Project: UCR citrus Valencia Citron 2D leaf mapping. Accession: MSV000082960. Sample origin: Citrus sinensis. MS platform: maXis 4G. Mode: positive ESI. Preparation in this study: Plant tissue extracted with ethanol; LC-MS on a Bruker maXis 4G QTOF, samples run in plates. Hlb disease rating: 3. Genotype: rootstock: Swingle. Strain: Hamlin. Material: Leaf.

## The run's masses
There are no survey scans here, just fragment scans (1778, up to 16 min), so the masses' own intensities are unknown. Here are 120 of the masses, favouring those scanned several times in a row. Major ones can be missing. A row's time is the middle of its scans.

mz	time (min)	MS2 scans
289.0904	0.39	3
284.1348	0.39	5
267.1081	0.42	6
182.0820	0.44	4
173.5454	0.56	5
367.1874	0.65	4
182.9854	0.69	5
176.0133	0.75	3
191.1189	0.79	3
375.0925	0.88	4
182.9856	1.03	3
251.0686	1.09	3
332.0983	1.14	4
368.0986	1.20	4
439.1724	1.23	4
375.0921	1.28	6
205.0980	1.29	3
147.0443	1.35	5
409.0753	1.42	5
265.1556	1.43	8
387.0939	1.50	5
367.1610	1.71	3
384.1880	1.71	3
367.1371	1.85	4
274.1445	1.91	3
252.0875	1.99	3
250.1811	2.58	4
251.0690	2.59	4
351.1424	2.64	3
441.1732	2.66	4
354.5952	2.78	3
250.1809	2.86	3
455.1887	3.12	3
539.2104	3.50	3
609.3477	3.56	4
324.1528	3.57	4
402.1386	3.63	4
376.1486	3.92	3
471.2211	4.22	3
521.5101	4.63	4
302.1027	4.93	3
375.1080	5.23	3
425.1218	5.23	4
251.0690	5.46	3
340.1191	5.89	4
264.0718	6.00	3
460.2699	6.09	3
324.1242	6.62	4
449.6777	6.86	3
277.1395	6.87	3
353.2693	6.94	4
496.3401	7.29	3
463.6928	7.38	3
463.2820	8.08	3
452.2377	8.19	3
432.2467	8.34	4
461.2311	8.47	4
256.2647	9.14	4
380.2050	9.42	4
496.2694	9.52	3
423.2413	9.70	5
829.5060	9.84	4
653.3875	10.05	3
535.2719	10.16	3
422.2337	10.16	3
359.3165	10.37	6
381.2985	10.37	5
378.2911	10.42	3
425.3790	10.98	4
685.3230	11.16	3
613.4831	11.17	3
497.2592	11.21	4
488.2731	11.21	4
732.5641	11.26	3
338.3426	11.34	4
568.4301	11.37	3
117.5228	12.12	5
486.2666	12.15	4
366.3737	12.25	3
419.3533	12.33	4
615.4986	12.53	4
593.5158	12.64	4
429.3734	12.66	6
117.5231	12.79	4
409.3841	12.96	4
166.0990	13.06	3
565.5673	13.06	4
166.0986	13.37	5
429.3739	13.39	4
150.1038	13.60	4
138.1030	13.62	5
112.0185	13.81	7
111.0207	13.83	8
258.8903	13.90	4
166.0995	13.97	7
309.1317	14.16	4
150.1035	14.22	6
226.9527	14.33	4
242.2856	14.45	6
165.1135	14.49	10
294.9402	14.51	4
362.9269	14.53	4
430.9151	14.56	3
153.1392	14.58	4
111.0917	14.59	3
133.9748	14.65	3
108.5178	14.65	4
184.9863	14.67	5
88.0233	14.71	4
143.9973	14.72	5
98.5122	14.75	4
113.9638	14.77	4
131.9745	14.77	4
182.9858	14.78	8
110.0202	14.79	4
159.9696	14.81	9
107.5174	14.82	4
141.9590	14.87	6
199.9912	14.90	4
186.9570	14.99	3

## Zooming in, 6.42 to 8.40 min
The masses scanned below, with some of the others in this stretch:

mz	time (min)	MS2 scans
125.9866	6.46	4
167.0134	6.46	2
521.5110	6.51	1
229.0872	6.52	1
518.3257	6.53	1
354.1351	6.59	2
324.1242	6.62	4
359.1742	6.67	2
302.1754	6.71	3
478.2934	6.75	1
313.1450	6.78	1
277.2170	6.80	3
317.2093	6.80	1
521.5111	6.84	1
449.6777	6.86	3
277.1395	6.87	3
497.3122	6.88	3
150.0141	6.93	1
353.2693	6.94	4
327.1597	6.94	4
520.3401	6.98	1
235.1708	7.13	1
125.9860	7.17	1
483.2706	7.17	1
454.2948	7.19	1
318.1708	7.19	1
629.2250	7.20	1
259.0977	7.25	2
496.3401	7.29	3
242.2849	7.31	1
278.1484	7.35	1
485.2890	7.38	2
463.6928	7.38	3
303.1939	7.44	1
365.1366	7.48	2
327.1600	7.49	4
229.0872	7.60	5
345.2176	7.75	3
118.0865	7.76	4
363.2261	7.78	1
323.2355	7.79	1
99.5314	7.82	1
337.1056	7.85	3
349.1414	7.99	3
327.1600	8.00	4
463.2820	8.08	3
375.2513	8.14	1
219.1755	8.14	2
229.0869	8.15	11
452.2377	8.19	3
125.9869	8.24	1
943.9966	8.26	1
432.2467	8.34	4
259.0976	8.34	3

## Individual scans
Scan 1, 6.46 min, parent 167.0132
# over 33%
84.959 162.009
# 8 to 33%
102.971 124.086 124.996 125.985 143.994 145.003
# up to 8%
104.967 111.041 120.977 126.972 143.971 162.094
Reads as inorganic or metal-containing ion. (p = 0.80)

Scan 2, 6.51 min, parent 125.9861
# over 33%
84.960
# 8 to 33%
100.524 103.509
Reads as calcium adduct ion (CaC3H4NO2+). This scan alone may not settle the call. (p = 0.87)

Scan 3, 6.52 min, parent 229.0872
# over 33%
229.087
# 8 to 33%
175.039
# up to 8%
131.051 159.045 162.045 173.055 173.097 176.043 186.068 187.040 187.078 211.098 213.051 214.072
Ion formula probably C14H13O3+. (p = 0.84).
Peak assignments: 229.087 = precursor | 187.040 = C11H7O3+ | 175.039 = C10H7O3+ | 173.097 = C12H13O+ | 159.045 = C10H7O2+

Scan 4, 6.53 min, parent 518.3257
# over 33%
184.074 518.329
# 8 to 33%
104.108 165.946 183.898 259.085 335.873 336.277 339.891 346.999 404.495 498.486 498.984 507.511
lysophosphatidylcholine; LPC 18:3; C26H48NO7P; [M+H]+.
Peak assignments: 518.329 = precursor | 104.108 = C5H14NO+

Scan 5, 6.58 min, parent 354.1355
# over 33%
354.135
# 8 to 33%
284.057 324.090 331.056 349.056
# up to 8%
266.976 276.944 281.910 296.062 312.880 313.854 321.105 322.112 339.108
Composition C20H20NO5+; not identified further. This scan alone may not settle the call.

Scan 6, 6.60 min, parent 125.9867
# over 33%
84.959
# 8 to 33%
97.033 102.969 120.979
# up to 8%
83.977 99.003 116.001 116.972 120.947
Reads as inorganic or metal-containing ion. (p = 0.80)

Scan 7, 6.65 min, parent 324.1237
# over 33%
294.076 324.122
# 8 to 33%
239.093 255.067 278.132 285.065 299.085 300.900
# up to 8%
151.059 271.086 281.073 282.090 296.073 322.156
Ion formula probably C19H18NO4+.

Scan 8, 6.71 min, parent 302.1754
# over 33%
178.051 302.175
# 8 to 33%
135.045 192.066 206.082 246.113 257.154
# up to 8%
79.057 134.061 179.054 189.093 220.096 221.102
Likely formula C18H23NO3 ([M+H]+, ion C18H24NO3+). (p = 0.94).
Peak assignments: 302.175 = precursor | 257.154 = C17H21O2+ | 246.113 = C14H16NO3+ | 220.096 = C12H14NO3+ | 206.082 = C11H12NO3+ | 192.066 = C10H10NO3+ | 178.051 = C9H8NO3+ | 135.045 = C8H7O2+ | 134.061 = C8H8NO+

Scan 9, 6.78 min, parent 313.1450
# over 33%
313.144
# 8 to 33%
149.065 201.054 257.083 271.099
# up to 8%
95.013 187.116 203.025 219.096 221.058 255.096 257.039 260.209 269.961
Ion formula probably C19H21O4+.

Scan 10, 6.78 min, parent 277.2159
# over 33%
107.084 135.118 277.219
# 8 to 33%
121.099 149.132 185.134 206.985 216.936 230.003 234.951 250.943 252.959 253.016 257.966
Small ions: 135.118 C10H15+. No formula scored well. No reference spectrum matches.

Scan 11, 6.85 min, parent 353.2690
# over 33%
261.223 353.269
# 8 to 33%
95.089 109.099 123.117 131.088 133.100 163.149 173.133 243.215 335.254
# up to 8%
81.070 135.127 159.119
A weak lead: MG 18:3, C21H36O4, [M+H]+. (p = 0.55).
Peak assignments: 353.269 = precursor | 261.223 = C18H29O+ | 173.133 = C13H17+ | 163.149 = C12H19+ | 133.100 = C10H13+ | 123.117 = C9H15+ | 81.070 = C6H9+

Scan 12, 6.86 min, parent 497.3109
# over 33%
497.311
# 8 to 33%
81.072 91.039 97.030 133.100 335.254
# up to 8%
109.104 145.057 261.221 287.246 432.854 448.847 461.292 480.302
Composition C27H45O8+; not identified further. This scan alone may not settle the call.

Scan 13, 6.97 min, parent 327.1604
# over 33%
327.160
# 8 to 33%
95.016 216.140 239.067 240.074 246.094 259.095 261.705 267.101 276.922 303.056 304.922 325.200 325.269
Composition C20H23O4+; not identified further. This scan alone may not settle the call.

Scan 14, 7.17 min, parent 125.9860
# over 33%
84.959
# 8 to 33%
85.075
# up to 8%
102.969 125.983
Reads as calcium adduct ion (CaC3H4NO2+). This scan alone may not settle the call. (p = 0.84)

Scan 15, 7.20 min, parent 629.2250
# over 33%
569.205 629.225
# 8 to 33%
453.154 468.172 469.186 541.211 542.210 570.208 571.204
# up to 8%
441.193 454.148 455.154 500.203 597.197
Losses from the precursor: CH4O to 597.197, C2H4O2 to 569.205. No formula scored well. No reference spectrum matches.

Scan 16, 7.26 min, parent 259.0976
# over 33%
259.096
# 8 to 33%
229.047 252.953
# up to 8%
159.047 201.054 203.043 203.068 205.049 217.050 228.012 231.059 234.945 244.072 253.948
Ion formula probably C15H15O4+.

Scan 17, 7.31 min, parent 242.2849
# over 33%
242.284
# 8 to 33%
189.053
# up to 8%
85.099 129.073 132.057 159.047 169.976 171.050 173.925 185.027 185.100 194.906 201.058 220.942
Ion formula probably C16H36N+. This scan alone may not settle the call.

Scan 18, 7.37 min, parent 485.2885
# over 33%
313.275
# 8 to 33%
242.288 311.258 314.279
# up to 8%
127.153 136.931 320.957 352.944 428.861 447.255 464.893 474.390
Likely the lipid LPG 16:0 (C22H45O9P, [M+H]+). (p = 0.75).
Peak assignments: 313.275 = C19H37O3+ | 311.258 = C19H35O3+

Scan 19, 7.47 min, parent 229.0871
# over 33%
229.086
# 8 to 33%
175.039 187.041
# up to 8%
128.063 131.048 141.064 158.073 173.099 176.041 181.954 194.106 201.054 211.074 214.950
Ion formula probably C14H13O3+.

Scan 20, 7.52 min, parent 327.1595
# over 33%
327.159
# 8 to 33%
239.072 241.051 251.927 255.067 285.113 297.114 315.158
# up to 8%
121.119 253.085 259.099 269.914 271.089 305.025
Ion formula probably C20H23O4+.

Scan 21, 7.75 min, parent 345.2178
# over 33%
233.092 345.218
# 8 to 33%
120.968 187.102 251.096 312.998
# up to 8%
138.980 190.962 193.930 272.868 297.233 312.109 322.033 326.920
Ion formula probably C16H35NaO4P+. This scan alone may not settle the call.

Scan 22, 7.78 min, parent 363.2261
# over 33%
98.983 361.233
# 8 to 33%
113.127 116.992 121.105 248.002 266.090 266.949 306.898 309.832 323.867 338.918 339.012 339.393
Ion formula probably C16H37NaO5P+. Another ion of the same compound would help confirm this. Some main peaks are unassigned, so the spectrum may be mixed.

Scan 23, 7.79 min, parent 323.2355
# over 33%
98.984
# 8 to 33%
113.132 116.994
Tentatively Bis(2-ethylhexyl) phosphate, CCCCC(CC)COP(=O)(O)OCC(CC)CCCC (C16H35O4P, [M+H]+). (p = 0.62).
Peak assignments: 113.132 = C8H17+ | 98.984 = H4O4P+
Ranked candidates for C16H35O4P [M+H]+: Bis(2-ethylhexyl) phosphate, CCCCC(CC)COP(=O)(O)OCC(CC)CCCC (62%) | something else (38%)

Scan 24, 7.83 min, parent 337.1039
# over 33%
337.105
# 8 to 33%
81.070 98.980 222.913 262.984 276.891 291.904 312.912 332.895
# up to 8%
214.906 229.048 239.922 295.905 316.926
Ion formula probably C18H18NaO5+. Another ion of the same compound would help confirm this.

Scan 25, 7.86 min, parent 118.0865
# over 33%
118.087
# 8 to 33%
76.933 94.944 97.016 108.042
Composition C5H12NO2+; not identified further.

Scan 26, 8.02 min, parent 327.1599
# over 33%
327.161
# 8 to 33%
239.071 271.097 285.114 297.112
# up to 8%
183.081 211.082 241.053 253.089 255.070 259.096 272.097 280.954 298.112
Ion formula probably C20H23O4+. (p = 0.87).
Peak assignments: 327.161 = precursor | 297.112 = C18H17O4+ | 285.114 = C17H17O4+ | 271.097 = C16H15O4+ | 259.096 = C15H15O4+ | 239.071 = C15H11O3+ | 183.081 = C13H11O+
Ranked candidates for C20H22O4 [M+H]+: Dentatin, C=CC(C)(C)c1c2c(c(OC)c3ccc(=O)oc13)C=CC(C)(C)O2 (24%) | COc1cc(C=Cc2cc(O)c(CC=C(C)C)c(O)c2)ccc1O (8%) | C=CCc1cc(OC)c(O)c(-c2cc(CC=C)c(O)c(OC)c2)c1 (6%) | something else (62%)

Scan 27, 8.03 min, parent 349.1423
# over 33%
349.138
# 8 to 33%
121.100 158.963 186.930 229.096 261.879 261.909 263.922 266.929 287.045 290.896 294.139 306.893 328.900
Ion formula probably C20H22NaO4+. Another ion of the same compound would help confirm this.

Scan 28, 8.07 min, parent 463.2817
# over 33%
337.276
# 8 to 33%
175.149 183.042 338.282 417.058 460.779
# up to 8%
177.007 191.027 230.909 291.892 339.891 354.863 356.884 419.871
[M+H]+ of C23H43O7P; probably CCCCCC=CCC=CCCCCCCCC(=O)OCC(O)COP(=O)(O)OCC or a near isomer. (p = 0.72). Likely class: Glycerophospholipids.
Peak assignments: 337.276 = C21H37O3+ | 183.042 = C5H12O5P+ | 175.149 = C13H19+

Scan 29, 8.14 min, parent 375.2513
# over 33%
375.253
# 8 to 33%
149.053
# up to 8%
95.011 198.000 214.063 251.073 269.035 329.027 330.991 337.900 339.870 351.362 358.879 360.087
Composition C21H36NaO4+; not identified further. Another ion of the same compound would help confirm this.

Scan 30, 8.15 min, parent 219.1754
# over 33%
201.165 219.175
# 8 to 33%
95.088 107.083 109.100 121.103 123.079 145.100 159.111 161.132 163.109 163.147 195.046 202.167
Composition C15H23O+; not identified further. (p = 0.99).
Peak assignments: 219.175 = precursor | 201.165 = C15H21+ | 163.147 = C12H19+ | 161.132 = C12H17+ | 145.100 = C11H13+ | 123.079 = C8H11O+ | 109.100 = C8H13+
Ranked candidates for C15H22O [M+H]+: 3,7(11)-Acoradiene, CC1=CCC2(CC1=O)C(=C(C)C)CCC2C (10%) | Nootkatone, C=C(C)C1CCC2=CC(=O)CC(C)C2(C)C1 (4%) | alpha-Cyperone, C=C(C)C1CCC2(C)CCC(=O)C(C)=C2C1 (4%) | something else (82%)

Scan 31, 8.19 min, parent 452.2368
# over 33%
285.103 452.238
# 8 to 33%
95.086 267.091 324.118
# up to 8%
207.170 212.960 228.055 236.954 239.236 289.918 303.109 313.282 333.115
Small ions: 95.086 C7H11+. No formula scored well. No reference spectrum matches.

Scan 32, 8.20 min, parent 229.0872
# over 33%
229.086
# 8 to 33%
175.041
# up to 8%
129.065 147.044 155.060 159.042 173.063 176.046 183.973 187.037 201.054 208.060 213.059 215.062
Ion formula probably C14H13O3+.

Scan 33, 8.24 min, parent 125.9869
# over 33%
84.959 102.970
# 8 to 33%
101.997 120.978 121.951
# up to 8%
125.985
Reads as calcium adduct ion (CaC3H4NO2+). This scan alone may not settle the call. (p = 0.87)

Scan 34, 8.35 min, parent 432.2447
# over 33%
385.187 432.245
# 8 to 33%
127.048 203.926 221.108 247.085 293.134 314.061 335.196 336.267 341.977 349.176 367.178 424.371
No formula scored well. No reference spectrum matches.

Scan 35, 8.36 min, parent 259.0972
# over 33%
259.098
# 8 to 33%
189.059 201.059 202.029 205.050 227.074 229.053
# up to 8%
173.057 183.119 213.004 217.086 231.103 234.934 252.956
Ion formula probably C15H15O4+.

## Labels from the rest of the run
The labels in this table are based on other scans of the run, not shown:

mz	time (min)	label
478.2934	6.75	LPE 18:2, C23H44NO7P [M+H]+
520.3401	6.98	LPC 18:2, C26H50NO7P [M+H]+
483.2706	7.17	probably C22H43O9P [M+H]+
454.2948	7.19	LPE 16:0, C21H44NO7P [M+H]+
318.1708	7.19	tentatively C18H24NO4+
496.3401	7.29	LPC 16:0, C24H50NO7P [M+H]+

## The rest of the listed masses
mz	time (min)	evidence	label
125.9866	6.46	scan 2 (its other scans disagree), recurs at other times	probably a calcium adduct ion (perhaps background, or a peak's tail)
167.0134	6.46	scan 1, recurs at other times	probably an inorganic or metal-containing ion (perhaps background, or a peak's tail)
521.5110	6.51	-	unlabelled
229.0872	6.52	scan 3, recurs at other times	tentatively C14H13O3+ (perhaps background, or a peak's tail)
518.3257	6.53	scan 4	LPC 18:3, C26H48NO7P [M+H]+
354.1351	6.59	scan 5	probably C20H20NO5+
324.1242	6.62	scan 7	tentatively C19H18NO4+
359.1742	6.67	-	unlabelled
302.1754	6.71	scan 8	probably C18H23NO3 [M+H]+
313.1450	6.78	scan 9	tentatively C19H21O4+
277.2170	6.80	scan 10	unlabelled
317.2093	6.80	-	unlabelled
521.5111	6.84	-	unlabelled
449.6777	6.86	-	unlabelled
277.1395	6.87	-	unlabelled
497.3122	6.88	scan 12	probably C27H45O8+
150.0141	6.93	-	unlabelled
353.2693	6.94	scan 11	tentatively MG 18:3, C21H36O4 [M+H]+
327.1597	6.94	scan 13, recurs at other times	probably C20H23O4+ (perhaps background, or a peak's tail)
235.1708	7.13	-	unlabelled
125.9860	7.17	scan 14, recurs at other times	probably a calcium adduct ion (perhaps background, or a peak's tail)
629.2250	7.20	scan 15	unlabelled
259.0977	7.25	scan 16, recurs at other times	tentatively C15H15O4+ (perhaps background, or a peak's tail)
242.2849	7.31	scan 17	tentatively C16H36N+
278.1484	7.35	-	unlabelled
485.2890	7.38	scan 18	likely LPG 16:0, C22H45O9P [M+H]+
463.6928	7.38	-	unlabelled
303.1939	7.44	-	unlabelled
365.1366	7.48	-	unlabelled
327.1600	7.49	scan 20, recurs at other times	tentatively C20H23O4+ (perhaps background, or a peak's tail)
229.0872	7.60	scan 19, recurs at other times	tentatively C14H13O3+ (perhaps background, or a peak's tail)
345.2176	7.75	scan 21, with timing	probably [M+Na]+ of the molecule that gives 323.2355 (tentatively Bis(2-ethylhexyl) phosphate), usually a lab contaminant
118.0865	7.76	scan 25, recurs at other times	probably C5H12NO2+ (perhaps background, or a peak's tail)
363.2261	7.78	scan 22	tentatively C16H37NaO5P+ (the spectrum may be mixed)
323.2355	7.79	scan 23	tentatively Bis(2-ethylhexyl) phosphate, C16H35O4P [M+H]+, usually a lab contaminant
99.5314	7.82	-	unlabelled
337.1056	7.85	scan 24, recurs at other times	tentatively C18H18NaO5+ (perhaps background, or a peak's tail)
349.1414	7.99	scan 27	tentatively C20H22NaO4+
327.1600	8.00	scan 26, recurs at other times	tentatively C20H23O4+ (perhaps background, or a peak's tail)
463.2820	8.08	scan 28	likely CCCCCC=CCC=CCCCCCCCC(=O)OCC(O)COP(=O)(O)OCC or an isomer, C23H43O7P [M+H]+
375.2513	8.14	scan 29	probably C21H36NaO4+
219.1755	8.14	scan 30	C15H23O+
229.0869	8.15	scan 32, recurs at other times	tentatively C14H13O3+ (perhaps background, or a peak's tail)
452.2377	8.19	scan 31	unlabelled
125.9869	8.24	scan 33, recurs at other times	probably a calcium adduct ion (perhaps background, or a peak's tail)
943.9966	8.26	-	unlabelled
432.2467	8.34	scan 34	unlabelled
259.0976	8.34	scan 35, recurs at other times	tentatively C15H15O4+ (perhaps background, or a peak's tail)

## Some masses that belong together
- At 7.79 min, 2 masses probably come from one molecule, tentatively Bis(2-ethylhexyl) phosphate (C16H35O4P), usually a lab contaminant: 323.2355 [M+H]+ and 345.2176 [M+Na]+.